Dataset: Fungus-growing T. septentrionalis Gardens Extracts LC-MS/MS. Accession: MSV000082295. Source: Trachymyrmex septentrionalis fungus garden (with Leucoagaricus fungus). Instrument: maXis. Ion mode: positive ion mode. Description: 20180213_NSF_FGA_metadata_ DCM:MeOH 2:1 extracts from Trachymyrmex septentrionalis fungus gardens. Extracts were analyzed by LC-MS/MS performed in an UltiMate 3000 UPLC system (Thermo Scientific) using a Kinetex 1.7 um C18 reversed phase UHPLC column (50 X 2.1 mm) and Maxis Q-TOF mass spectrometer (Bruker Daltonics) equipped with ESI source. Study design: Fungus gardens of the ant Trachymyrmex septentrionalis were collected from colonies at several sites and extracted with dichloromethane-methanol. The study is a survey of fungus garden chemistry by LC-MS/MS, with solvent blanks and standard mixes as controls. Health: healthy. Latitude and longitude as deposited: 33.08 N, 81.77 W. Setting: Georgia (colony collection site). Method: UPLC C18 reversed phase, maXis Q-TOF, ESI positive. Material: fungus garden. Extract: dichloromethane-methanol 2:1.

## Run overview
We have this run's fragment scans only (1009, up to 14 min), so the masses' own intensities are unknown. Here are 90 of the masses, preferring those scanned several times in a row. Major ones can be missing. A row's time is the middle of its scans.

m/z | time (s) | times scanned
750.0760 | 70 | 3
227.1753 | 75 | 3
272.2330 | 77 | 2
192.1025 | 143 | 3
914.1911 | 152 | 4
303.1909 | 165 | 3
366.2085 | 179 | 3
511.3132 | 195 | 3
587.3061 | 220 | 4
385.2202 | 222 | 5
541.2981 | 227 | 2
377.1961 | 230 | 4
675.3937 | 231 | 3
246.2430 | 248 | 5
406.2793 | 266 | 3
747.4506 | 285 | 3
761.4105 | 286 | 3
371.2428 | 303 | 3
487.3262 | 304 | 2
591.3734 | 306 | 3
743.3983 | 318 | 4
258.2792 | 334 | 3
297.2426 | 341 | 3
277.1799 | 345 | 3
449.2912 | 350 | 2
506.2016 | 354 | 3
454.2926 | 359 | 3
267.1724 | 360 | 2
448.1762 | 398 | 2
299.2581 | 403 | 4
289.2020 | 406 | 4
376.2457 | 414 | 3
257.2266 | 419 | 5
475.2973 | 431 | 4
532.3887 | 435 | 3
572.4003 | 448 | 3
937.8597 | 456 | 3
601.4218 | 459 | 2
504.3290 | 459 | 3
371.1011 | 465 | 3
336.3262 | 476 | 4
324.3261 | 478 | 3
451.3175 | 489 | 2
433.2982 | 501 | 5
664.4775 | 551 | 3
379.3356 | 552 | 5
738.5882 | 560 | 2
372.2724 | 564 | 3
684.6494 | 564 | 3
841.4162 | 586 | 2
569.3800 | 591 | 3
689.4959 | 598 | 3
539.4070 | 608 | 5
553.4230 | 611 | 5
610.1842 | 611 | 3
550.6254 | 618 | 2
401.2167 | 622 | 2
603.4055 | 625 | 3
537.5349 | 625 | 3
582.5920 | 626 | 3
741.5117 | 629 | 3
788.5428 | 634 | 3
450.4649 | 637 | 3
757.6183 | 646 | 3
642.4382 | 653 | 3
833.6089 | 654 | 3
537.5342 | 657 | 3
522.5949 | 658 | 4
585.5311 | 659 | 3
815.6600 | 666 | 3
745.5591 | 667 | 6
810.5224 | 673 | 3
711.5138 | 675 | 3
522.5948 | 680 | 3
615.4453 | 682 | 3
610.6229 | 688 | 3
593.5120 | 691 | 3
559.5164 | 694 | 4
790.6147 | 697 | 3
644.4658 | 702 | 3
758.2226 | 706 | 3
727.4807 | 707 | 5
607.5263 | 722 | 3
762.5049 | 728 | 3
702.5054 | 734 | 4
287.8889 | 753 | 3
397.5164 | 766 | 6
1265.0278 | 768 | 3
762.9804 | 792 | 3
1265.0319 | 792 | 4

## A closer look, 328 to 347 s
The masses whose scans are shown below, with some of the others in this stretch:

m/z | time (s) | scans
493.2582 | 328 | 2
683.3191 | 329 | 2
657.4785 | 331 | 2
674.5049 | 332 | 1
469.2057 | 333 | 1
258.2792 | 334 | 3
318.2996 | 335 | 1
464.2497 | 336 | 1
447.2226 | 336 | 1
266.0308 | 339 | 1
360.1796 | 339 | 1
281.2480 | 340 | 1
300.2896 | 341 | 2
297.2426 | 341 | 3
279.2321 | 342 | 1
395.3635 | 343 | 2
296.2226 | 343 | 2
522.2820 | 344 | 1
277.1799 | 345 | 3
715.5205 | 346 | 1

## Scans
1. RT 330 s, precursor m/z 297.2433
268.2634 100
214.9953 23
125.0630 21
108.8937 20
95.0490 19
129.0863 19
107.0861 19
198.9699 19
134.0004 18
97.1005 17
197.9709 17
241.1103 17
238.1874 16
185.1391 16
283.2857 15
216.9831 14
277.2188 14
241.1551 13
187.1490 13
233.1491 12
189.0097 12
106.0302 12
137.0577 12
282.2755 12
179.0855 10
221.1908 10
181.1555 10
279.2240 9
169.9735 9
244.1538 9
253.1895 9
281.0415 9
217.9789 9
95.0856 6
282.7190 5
Low-mass fragments fit 107.0861 C8H11+, 97.1005 C7H13+, 95.0856 C7H11+.

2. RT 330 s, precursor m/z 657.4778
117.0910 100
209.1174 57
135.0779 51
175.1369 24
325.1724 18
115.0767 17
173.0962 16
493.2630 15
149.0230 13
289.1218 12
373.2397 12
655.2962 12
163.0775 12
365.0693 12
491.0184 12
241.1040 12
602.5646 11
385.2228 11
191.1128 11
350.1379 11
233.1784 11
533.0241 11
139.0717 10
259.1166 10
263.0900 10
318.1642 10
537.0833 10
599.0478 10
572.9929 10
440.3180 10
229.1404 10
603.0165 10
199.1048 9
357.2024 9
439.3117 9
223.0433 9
Ion formula probably C33H69O12+. This ion alone may not settle the call.

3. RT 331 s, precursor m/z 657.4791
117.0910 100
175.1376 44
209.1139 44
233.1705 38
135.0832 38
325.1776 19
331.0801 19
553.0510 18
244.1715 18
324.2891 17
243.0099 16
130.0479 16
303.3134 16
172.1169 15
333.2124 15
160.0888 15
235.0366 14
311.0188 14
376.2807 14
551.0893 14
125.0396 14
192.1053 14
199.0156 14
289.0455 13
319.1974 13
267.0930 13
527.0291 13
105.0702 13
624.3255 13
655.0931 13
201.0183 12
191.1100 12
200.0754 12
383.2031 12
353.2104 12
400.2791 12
Ion formula probably C33H69O12+. This ion alone may not settle the call. Much of the strong signal is not assigned to this ion.

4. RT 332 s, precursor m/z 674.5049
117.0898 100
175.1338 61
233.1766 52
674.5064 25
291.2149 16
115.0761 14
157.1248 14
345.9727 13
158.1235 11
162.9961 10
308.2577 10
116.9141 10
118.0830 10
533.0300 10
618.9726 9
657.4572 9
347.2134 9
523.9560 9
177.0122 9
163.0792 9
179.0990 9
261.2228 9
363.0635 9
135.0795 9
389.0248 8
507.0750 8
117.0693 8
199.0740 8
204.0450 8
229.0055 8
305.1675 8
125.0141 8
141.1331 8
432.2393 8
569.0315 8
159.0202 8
[M+NH4]+ of C33H68O12, probably PPG (11), CC(O)COC(C)COC(C)COC(C)COC(C)COC(C)COC(C)COC(C)COC(C)COC(C)COC(C)CO. Likely class: Organooxygen compounds.
Structure candidates for C33H68O12 [M+NH4]+, most likely first:
- PPG (11), CC(O)COC(C)COC(C)COC(C)COC(C)COC(C)COC(C)COC(C)COC(C)COC(C)COC(C)CO, p=83%
- something else, p=17%
Annotated peaks:
- 674.5064: C33H72NO12+ precursor
- 308.2577: C19H34NO2+
- 291.2149: C15H31O5+
- 261.2228: C18H29O+
- 233.1766: C12H25O4+
- 199.0740: C13H11O2+
- 175.1338: C9H19O3+
- 135.0795: C9H11O+
- 117.0898: C6H13O2+
- 117.0693: C9H9+
- 115.0761: C6H11O2+

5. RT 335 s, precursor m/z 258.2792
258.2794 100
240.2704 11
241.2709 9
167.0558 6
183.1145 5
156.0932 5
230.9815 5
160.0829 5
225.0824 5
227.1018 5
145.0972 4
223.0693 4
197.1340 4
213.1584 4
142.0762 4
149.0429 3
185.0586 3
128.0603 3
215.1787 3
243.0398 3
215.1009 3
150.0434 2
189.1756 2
Ion formula probably C16H36NO+.

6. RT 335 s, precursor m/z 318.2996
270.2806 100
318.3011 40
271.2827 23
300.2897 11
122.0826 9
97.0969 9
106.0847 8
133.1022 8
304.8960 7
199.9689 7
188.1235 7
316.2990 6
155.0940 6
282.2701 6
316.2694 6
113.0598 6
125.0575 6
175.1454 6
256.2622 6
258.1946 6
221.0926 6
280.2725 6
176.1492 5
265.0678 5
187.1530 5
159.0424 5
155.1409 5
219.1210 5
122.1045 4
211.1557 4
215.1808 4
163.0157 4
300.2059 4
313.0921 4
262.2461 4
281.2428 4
Composition C18H40NO3+; not identified further.
Annotated peaks:
- 300.2897: C18H38NO2+
- 270.2806: C17H36NO+
- 256.2622: C16H34NO+
- 133.1022: C10H13+
- 113.0598: C6H9O2+

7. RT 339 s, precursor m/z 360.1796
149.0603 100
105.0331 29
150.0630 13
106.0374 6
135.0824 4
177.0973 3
Ion formula probably C20H26NO5+. A better scan would help confirm this.
Annotated peaks:
- 149.0603: C9H9O2+
- 105.0331: C7H5O+

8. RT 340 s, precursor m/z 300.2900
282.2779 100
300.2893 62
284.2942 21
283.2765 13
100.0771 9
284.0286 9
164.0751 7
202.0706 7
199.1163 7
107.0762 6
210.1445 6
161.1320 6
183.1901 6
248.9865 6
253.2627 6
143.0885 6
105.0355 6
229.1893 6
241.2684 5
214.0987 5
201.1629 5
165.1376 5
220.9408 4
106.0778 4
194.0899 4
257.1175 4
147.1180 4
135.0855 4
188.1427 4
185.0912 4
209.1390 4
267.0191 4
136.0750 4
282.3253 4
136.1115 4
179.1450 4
A weak lead: SPB 18:1;O2, C18H37NO2, [M+H]+.
Annotated peaks:
- 300.2893: C18H38NO2+ precursor
- 282.2779: C18H36NO+
- 161.1320: C12H17+
- 147.1180: C11H15+

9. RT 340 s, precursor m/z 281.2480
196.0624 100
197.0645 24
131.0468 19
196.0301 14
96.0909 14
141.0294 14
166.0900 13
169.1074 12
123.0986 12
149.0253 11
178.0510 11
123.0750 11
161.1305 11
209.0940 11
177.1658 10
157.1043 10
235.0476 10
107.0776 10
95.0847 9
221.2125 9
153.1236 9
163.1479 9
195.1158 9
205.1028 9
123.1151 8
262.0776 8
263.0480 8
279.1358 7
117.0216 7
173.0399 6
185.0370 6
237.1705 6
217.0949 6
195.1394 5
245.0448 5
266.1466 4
Ion formula probably C18H33O2+. Much of the strong signal is not assigned to this ion.

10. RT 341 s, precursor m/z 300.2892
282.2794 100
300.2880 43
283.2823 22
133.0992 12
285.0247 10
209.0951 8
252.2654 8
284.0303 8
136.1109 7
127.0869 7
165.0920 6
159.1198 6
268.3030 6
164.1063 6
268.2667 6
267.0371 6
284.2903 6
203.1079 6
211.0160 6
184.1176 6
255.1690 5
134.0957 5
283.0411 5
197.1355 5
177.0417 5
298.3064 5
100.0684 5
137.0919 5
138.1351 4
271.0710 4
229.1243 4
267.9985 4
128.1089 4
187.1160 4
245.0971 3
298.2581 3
C18H38NO2+; most likely C18H37NO2 as [M+H]+. No structure assigned.
Annotated peaks:
- 300.2880: C18H38NO2+ precursor
- 282.2794: C18H36NO+
- 136.1109: C9H14N+

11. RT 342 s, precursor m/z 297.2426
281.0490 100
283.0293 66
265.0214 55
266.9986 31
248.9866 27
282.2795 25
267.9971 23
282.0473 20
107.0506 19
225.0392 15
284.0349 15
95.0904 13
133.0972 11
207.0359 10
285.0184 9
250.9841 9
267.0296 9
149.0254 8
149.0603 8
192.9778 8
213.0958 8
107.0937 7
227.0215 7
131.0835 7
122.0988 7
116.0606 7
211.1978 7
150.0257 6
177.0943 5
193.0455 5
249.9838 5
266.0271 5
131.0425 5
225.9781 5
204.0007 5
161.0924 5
Ion formula probably C18H33O3+. Much of the strong signal is not assigned to this ion.

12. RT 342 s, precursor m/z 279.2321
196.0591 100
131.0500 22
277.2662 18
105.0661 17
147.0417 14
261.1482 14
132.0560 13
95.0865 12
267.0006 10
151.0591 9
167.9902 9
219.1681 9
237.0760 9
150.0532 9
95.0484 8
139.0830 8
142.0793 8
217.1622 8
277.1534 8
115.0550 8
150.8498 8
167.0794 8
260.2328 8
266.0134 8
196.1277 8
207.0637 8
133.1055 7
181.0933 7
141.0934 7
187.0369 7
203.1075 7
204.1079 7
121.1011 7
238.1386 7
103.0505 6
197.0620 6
Ion formula probably C18H31O2+. Much of the strong signal is not assigned to this ion.

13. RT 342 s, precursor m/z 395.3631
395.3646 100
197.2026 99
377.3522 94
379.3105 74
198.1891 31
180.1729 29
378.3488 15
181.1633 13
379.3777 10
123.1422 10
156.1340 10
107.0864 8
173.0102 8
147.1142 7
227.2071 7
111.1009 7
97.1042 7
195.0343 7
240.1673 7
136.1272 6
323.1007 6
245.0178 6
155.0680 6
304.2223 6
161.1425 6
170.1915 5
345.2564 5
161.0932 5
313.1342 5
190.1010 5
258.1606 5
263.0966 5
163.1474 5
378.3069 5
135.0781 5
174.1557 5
Ion formula probably C24H47N2O2+.
Annotated peaks:
- 395.3646: C24H47N2O2+ precursor
- 377.3522: C24H45N2O+
- 197.2026: C12H25N2+
- 170.1915: C11H24N+
- 163.1474: C12H19+
- 147.1142: C6H15N2O2+
- 107.0864: C8H11+

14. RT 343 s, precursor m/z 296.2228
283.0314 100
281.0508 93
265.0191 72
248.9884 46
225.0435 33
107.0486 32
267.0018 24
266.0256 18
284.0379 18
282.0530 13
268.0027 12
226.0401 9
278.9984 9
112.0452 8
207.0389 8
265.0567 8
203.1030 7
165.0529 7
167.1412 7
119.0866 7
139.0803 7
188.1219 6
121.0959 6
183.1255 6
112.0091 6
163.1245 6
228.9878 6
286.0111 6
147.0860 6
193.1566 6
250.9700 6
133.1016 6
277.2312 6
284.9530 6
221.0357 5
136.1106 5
Ion formula probably C17H30NO3+. A better scan would help confirm this. Much of the strong signal is not assigned to this ion.

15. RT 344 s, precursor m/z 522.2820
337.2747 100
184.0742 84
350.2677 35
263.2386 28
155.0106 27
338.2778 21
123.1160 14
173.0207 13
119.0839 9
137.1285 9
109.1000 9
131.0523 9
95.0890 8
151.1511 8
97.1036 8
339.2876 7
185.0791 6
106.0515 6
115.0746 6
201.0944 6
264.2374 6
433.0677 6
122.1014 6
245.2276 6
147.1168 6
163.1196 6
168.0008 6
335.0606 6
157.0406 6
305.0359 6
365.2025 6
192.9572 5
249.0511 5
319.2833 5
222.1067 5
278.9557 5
A weak lead: LPS 18:2, C24H44NO9P, [M+H]+.
Annotated peaks:
- 350.2677: C21H36NO3+
- 339.2876: C21H39O3+
- 337.2747: C21H37O3+
- 319.2833: C18H39O4+
- 263.2386: C18H31O+
- 249.0511: C9H14O6P+
- 245.2276: C18H29+
- 184.0742: C5H15NO4P+
- 173.0207: C3H10O6P+
- 155.0106: C3H8O5P+
- 147.1168: C11H15+
- 123.1160: C9H15+
- 115.0746: C6H11O2+
- 109.1000: C8H13+

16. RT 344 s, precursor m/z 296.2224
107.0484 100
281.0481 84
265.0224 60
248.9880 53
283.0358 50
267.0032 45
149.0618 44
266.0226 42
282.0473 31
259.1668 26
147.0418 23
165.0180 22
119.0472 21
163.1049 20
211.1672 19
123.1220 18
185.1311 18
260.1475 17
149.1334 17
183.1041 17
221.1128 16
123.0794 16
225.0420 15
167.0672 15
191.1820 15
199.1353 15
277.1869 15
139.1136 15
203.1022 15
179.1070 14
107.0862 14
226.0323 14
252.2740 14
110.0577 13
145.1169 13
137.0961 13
Ion formula probably C17H30NO3+. Much of the strong signal is not assigned to this ion.

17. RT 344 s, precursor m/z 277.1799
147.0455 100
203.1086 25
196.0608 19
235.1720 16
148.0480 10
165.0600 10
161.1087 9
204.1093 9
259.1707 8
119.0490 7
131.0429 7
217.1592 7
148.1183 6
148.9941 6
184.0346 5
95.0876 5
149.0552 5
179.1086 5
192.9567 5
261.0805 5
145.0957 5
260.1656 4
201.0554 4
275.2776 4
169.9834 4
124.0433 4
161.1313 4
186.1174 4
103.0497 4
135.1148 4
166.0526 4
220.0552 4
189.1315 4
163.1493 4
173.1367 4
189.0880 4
Composition C17H25O3+; not identified further. A better scan would help confirm this.

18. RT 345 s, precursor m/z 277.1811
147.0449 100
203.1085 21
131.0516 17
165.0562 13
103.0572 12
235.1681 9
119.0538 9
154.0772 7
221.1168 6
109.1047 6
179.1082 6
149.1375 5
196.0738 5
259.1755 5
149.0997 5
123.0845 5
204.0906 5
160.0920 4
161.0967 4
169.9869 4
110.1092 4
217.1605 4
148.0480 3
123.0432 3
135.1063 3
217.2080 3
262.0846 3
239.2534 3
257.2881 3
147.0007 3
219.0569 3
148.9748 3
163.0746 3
Ion formula probably C17H25O3+.
Annotated peaks:
- 235.1681: C15H23O2+
- 221.1168: C13H17O3+
- 179.1082: C11H15O2+
- 161.0967: C11H13O+
- 147.0449: C9H7O2+

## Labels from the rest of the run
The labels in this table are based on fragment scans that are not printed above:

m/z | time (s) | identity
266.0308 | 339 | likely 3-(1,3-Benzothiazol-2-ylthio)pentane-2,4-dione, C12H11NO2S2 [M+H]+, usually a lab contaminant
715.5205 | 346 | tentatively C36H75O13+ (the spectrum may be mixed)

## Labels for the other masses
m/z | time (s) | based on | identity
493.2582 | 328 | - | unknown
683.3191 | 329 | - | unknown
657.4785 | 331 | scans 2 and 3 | tentatively C33H69O12+
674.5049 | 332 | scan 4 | likely PPG (11), C33H68O12 [M+NH4]+, usually a lab contaminant
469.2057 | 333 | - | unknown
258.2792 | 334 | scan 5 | tentatively C16H36NO+
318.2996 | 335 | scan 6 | C18H40NO3+
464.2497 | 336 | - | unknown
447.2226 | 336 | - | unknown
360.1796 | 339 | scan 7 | tentatively C20H26NO5+
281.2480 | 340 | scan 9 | tentatively C18H33O2+ (the spectrum may be mixed)
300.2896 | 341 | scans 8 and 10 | tentatively SPB 18:1;O2, C18H37NO2 [M+H]+
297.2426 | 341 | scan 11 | tentatively C18H33O3+ (the spectrum may be mixed)
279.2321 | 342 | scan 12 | tentatively C18H31O2+ (the spectrum may be mixed)
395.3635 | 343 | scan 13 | tentatively C24H47N2O2+
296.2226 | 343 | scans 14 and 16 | tentatively C17H30NO3+ (the spectrum may be mixed)
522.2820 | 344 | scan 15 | tentatively LPS 18:2, C24H44NO9P [M+H]+
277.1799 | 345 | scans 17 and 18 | probably C17H25O3+